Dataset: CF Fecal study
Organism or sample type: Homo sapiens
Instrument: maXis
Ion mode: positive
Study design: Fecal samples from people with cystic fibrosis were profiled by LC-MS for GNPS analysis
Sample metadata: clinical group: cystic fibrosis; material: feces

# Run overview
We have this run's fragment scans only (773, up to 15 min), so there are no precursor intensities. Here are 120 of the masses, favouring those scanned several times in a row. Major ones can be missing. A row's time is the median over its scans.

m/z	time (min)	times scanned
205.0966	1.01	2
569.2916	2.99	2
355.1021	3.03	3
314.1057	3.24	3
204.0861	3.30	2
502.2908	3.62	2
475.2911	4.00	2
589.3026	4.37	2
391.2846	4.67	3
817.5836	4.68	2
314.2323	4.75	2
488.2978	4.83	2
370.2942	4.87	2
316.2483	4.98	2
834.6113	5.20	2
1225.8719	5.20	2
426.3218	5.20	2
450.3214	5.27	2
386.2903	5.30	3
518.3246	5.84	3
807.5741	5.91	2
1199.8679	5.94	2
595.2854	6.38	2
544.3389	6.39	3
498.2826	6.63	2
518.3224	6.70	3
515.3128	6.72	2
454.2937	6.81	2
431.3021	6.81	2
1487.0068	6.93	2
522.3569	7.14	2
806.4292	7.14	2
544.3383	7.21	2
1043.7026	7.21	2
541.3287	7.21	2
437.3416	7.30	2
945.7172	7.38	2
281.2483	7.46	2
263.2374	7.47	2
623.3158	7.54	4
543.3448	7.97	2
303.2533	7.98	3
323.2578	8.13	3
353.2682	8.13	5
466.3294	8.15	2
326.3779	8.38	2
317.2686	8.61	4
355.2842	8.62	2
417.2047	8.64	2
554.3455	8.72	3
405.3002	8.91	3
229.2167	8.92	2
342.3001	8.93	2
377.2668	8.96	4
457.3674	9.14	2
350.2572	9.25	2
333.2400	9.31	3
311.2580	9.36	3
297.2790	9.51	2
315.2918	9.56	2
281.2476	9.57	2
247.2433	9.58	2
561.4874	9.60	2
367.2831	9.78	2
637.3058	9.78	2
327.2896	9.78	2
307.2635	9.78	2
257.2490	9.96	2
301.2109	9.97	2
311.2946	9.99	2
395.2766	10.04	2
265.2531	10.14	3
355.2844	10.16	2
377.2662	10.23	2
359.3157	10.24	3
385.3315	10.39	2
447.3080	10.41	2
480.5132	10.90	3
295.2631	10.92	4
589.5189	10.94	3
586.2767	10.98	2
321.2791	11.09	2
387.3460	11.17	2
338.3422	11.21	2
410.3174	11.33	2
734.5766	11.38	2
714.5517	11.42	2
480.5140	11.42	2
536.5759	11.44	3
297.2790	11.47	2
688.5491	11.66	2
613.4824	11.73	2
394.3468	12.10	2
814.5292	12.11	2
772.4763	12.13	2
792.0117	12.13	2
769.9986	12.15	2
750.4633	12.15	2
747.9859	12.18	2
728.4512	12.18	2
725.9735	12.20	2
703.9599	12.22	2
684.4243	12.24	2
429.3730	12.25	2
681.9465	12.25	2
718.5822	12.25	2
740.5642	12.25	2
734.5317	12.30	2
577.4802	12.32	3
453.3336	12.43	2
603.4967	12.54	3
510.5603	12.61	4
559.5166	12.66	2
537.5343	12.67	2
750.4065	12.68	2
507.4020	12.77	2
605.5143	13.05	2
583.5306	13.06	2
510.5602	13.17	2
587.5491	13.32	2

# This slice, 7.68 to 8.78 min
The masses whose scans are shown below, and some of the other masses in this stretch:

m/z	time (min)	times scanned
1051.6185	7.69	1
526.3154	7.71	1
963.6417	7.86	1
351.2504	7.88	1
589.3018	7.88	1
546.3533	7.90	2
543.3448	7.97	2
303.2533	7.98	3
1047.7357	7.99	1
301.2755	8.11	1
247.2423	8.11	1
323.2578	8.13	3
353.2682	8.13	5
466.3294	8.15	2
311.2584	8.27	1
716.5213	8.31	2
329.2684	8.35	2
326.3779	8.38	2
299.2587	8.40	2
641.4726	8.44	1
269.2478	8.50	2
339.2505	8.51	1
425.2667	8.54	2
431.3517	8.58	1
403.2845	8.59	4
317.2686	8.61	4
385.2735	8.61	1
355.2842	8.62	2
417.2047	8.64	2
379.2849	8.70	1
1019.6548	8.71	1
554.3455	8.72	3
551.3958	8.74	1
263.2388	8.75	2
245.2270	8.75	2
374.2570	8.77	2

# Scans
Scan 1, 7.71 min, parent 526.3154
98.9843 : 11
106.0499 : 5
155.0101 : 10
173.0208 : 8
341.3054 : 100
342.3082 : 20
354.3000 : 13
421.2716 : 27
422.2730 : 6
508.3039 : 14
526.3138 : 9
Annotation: The ion is C24H49NO9P+. Likely class: Glycerophospholipids.
Peak assignments:
- m/z 526.3138 C24H49NO9P+ precursor
- m/z 508.3039 C24H47NO8P+
- m/z 421.2716 C21H42O6P+
- m/z 354.3000 C21H40NO3+
- m/z 341.3054 C21H41O3+
- m/z 173.0208 C3H10O6P+
- m/z 155.0101 C3H8O5P+
- m/z 106.0499 C3H8NO3+
- m/z 98.9843 H4O4P+

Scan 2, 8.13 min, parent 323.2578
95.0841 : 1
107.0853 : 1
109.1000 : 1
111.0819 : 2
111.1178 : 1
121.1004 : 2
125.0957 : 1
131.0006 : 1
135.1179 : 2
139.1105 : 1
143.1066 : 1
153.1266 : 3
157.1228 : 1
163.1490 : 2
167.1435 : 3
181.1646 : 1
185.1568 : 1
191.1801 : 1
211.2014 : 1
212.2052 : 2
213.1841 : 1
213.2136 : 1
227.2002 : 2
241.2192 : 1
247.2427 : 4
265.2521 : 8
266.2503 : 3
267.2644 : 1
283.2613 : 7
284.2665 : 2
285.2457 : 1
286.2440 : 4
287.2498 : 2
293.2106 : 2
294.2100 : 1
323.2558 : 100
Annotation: The ion is C20H35O3+.
Peak assignments:
- m/z 323.2558 C20H35O3+ precursor
- m/z 293.2106 C18H29O3+
- m/z 265.2521 C18H33O+
- m/z 247.2427 C18H31+
- m/z 227.2002 C14H27O2+
- m/z 213.1841 C13H25O2+
- m/z 191.1801 C14H23+
- m/z 167.1435 C11H19O+
- m/z 157.1228 C9H17O2+
- m/z 153.1266 C10H17O+
- m/z 143.1066 C8H15O2+
- m/z 125.0957 C8H13O+
- m/z 121.1004 C9H13+
- m/z 107.0853 C8H11+

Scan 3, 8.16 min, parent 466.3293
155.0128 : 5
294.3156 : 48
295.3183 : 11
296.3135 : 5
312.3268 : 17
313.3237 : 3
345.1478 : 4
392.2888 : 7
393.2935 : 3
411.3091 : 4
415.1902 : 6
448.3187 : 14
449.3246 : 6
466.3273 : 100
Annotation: Likely formula C23H48NO6P ([M+H]+, ion C23H49NO6P+).
Peak assignments:
- m/z 466.3273 C23H49NO6P+ precursor
- m/z 448.3187 C23H47NO5P+
- m/z 312.3268 C20H42NO+
- m/z 294.3156 C20H40N+
Possible structures for C23H48NO6P [M+H]+ (probability):
- CCCCCCCCC=CCCCCCCCCNCCOP(=O)(O)OCC(O)CO (in silico) (9%)
- something else (91%)

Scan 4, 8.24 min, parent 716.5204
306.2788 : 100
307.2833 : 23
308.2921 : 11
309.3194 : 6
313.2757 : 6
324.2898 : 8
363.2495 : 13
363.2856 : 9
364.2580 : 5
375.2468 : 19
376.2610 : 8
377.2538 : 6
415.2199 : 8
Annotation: Tentatively LNAPE 16:0/N-18:2, CCCCCC=CCC=CCCCCCCCC(=O)NCCOP(=O)(O)OCC(O)COC(=O)CCCCCCCCCCCCCCC or a related isomer (C39H74NO8P, [M+H]+). Likely class: Glycerophospholipids.
Peak assignments:
- m/z 324.2898 C20H38NO2+
- m/z 306.2788 C20H36NO+

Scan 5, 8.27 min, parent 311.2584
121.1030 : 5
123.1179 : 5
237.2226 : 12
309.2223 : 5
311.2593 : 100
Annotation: Best ion formula, uncertain: C19H35O3+.

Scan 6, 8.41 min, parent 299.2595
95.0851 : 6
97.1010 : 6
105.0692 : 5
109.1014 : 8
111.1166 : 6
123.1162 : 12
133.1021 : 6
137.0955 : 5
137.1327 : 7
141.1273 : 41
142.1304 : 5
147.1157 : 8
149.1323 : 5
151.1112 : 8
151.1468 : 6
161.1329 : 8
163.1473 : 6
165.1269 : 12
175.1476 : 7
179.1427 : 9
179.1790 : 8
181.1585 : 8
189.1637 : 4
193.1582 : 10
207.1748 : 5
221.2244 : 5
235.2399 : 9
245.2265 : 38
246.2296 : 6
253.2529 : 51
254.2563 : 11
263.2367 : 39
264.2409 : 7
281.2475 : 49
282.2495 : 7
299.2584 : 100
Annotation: The ion is C18H35O3+.
Peak assignments:
- m/z 299.2584 C18H35O3+ precursor
- m/z 281.2475 C18H33O2+
- m/z 263.2367 C18H31O+
- m/z 253.2529 C17H33O+
- m/z 245.2265 C18H29+
- m/z 181.1585 C12H21O+
- m/z 179.1790 C13H23+
- m/z 163.1473 C12H19+
- m/z 161.1329 C12H17+
- m/z 151.1112 C10H15O+
- m/z 149.1323 C11H17+
- m/z 147.1157 C11H15+
- m/z 141.1273 C9H17O+
- m/z 137.1327 C10H17+
- m/z 137.0955 C9H13O+
- m/z 123.1162 C9H15+
- m/z 111.1166 C8H15+
- m/z 109.1014 C8H13+
- m/z 105.0692 C8H9+
- m/z 97.1010 C7H13+
- m/z 95.0851 C7H11+

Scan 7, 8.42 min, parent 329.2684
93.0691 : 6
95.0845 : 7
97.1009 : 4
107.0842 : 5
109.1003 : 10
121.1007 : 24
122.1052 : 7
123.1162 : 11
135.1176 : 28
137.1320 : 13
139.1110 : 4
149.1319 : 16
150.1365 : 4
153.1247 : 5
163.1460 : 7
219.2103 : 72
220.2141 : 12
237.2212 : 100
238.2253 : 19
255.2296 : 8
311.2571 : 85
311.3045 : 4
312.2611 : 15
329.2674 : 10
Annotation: Likely the lipid MG 16:1 (C19H36O4, [M+H]+).
Peak assignments:
- m/z 329.2674 C19H37O4+ precursor
- m/z 311.2571 C19H35O3+
- m/z 237.2212 C16H29O+
- m/z 219.2103 C16H27+
- m/z 149.1319 C11H17+
- m/z 139.1110 C9H15O+
- m/z 137.1320 C10H17+
- m/z 135.1176 C10H15+
- m/z 123.1162 C9H15+
- m/z 121.1007 C9H13+
- m/z 109.1003 C8H13+
- m/z 97.1009 C7H13+
- m/z 95.0845 C7H11+
- m/z 93.0691 C7H9+

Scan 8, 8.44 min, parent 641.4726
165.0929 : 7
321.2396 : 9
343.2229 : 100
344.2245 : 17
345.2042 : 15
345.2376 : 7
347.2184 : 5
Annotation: Formula candidates: C35H65N2O8+, score 0.27.

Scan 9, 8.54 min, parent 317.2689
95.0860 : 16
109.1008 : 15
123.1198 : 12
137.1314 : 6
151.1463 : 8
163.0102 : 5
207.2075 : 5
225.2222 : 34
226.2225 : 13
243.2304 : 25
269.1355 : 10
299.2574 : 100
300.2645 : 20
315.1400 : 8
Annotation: Likely the lipid MG 15:0 (C18H36O4, [M+H]+).
Peak assignments:
- m/z 299.2574 C18H35O3+
- m/z 243.2304 C15H31O2+
- m/z 225.2222 C15H29O+
- m/z 137.1314 C10H17+
- m/z 109.1008 C8H13+
- m/z 95.0860 C7H11+

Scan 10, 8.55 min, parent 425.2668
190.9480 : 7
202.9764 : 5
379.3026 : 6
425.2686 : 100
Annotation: Best ion formula, uncertain: C25H38NaO4+. This scan alone may not settle the call.

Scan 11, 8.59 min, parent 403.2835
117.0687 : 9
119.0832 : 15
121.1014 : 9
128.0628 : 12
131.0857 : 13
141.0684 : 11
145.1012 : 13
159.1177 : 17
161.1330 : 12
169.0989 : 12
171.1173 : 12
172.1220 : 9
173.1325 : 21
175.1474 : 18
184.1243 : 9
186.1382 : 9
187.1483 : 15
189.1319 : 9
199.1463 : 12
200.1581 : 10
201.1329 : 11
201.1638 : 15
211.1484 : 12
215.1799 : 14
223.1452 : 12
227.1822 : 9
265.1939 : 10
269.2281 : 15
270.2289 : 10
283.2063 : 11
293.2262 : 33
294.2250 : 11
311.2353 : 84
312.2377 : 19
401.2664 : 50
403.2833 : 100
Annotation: The ion is C25H39O4+.
Peak assignments:
- m/z 403.2833 C25H39O4+ precursor
- m/z 311.2353 C22H31O+
- m/z 293.2262 C22H29+
- m/z 283.2063 C20H27O+
- m/z 215.1799 C16H23+
- m/z 211.1484 C16H19+
- m/z 201.1638 C15H21+
- m/z 187.1483 C14H19+
- m/z 184.1243 C14H16+•
- m/z 175.1474 C13H19+
- m/z 173.1325 C13H17+
- m/z 171.1173 C13H15+
- m/z 161.1330 C12H17+
- m/z 145.1012 C11H13+
- m/z 131.0857 C10H11+
- m/z 128.0628 C10H8+•
- m/z 121.1014 C9H13+

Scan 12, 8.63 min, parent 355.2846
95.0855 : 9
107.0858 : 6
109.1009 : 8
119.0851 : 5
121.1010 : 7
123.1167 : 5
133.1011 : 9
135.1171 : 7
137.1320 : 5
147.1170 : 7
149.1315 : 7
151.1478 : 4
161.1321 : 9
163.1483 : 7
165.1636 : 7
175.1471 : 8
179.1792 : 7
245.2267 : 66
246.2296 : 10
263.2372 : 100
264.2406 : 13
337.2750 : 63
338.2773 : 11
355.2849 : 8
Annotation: Likely formula C21H38O4 ([M+H]+, ion C21H39O4+).
Peak assignments:
- m/z 355.2849 C21H39O4+ precursor
- m/z 337.2750 C21H37O3+
- m/z 263.2372 C18H31O+
- m/z 245.2267 C18H29+
- m/z 179.1792 C13H23+
- m/z 175.1471 C13H19+
- m/z 165.1636 C12H21+
- m/z 163.1483 C12H19+
- m/z 161.1321 C12H17+
- m/z 151.1478 C11H19+
- m/z 149.1315 C11H17+
- m/z 147.1170 C11H15+
- m/z 137.1320 C10H17+
- m/z 135.1171 C10H15+
- m/z 133.1011 C10H13+
- m/z 123.1167 C9H15+
- m/z 121.1010 C9H13+
- m/z 119.0851 C9H11+
- m/z 109.1009 C8H13+
- m/z 107.0858 C8H11+
- m/z 95.0855 C7H11+

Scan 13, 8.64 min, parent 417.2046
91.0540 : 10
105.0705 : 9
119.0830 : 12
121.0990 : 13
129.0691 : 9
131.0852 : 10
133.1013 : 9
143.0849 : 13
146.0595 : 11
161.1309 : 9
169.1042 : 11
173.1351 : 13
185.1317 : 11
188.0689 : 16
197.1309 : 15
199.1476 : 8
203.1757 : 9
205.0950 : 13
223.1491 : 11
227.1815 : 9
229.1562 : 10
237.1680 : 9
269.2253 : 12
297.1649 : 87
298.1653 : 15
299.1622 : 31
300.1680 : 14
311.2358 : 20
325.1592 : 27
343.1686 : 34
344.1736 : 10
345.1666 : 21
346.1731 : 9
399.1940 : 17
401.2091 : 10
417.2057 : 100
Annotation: Neutral losses: H2O to 399.1940. Fragments with one fitting formula: 143.0849 C11H11+, 133.1013 C10H13+, 131.0852 C10H11+, 129.0691 C10H9+, 105.0705 C8H9+, 91.0540 C7H7+.

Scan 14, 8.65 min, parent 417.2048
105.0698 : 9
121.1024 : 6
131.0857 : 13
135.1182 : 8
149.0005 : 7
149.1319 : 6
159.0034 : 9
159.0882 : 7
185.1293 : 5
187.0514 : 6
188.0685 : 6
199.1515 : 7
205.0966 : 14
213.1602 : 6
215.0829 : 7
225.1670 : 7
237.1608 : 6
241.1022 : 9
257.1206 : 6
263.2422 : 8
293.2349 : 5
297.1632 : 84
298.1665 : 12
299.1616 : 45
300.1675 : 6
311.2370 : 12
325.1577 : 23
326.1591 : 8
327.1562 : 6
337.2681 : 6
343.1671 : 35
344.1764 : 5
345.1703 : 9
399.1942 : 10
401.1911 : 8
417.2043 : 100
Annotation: Neutral losses: H2O to 399.1942. Fragments with one fitting formula: 149.1319 C11H17+, 131.0857 C10H11+, 105.0698 C8H9+.

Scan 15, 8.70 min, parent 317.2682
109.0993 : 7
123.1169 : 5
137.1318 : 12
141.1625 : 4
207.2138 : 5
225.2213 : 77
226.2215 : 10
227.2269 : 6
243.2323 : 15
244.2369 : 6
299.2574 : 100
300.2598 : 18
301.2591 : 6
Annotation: Likely the lipid MG 15:0 (C18H36O4, [M+H]+).
Peak assignments:
- m/z 299.2574 C18H35O3+
- m/z 243.2323 C15H31O2+
- m/z 225.2213 C15H29O+
- m/z 137.1318 C10H17+
- m/z 123.1169 C9H15+

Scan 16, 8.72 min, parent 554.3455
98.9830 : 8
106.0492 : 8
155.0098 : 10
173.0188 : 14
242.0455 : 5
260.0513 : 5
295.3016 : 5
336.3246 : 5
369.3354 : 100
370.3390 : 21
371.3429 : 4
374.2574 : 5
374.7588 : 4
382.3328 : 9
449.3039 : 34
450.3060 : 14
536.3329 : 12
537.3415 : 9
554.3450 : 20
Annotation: Likely the lipid LPS 20:0 (C26H52NO9P, [M+H]+).
Peak assignments:
- m/z 554.3450 C26H53NO9P+ precursor
- m/z 536.3329 C26H51NO8P+
- m/z 449.3039 C23H46O6P+
- m/z 382.3328 C23H44NO3+
- m/z 369.3354 C23H45O3+
- m/z 336.3246 C22H42NO+
- m/z 260.0513 C6H15NO8P+
- m/z 155.0098 C3H8O5P+
- m/z 106.0492 C3H8NO3+

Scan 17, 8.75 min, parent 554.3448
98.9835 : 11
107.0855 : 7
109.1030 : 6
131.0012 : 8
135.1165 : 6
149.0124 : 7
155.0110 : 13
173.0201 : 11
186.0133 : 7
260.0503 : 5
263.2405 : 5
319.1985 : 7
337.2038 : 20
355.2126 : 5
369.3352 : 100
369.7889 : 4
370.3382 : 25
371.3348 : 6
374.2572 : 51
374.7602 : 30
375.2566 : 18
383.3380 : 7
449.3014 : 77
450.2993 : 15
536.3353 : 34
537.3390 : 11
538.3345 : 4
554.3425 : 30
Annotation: Tentatively the lipid LPS 20:0 (C26H52NO9P, [M+H]+).
Peak assignments:
- m/z 554.3425 C26H53NO9P+ precursor
- m/z 536.3353 C26H51NO8P+
- m/z 450.2993 C22H45NO6P+
- m/z 449.3014 C23H46O6P+
- m/z 369.3352 C23H45O3+
- m/z 173.0201 C3H10O6P+
- m/z 155.0110 C3H8O5P+
- m/z 135.1165 C10H15+
- m/z 107.0855 C8H11+
- m/z 98.9835 H4O4P+

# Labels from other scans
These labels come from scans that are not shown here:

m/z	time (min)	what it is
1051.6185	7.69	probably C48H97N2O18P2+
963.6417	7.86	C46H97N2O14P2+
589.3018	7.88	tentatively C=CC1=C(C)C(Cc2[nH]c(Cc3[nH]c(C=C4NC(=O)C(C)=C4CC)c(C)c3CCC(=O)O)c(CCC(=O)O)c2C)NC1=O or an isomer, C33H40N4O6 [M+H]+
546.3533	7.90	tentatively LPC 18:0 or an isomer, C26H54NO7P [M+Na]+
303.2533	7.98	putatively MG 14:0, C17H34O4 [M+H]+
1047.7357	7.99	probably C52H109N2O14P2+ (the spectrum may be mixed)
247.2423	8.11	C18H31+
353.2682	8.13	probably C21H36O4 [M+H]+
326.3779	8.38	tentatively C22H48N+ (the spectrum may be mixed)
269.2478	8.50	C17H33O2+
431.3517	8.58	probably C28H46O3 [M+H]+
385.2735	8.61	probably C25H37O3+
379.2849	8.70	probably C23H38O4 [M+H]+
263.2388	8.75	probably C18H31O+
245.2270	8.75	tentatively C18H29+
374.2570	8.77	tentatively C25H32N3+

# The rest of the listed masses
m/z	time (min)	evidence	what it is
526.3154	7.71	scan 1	C24H49NO9P+
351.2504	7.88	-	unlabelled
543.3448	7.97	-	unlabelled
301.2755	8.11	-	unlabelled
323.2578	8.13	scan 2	C20H35O3+
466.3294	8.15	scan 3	probably C23H48NO6P [M+H]+
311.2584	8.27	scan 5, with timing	probably [M+H-H2O]+ of the molecule that gives 329.2684 (likely MG 16:1)
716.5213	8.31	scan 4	tentatively LNAPE 16:0/N-18:2 or an isomer, C39H74NO8P [M+H]+
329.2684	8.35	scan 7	likely MG 16:1, C19H36O4 [M+H]+
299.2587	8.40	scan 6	C18H35O3+
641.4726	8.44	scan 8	unlabelled
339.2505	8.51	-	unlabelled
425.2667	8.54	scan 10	tentatively C25H38NaO4+
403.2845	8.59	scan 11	C25H39O4+
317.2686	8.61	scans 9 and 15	likely MG 15:0, C18H36O4 [M+H]+
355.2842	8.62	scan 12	probably C21H38O4 [M+H]+
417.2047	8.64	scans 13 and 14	unlabelled
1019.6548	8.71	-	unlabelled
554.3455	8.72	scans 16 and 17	likely LPS 20:0, C26H52NO9P [M+H]+
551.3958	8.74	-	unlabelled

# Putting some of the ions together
- At 8.35 min, 2 masses probably come from one molecule, likely MG 16:1 (C19H36O4): 329.2684 [M+H]+ and 311.2584 [M+H-H2O]+.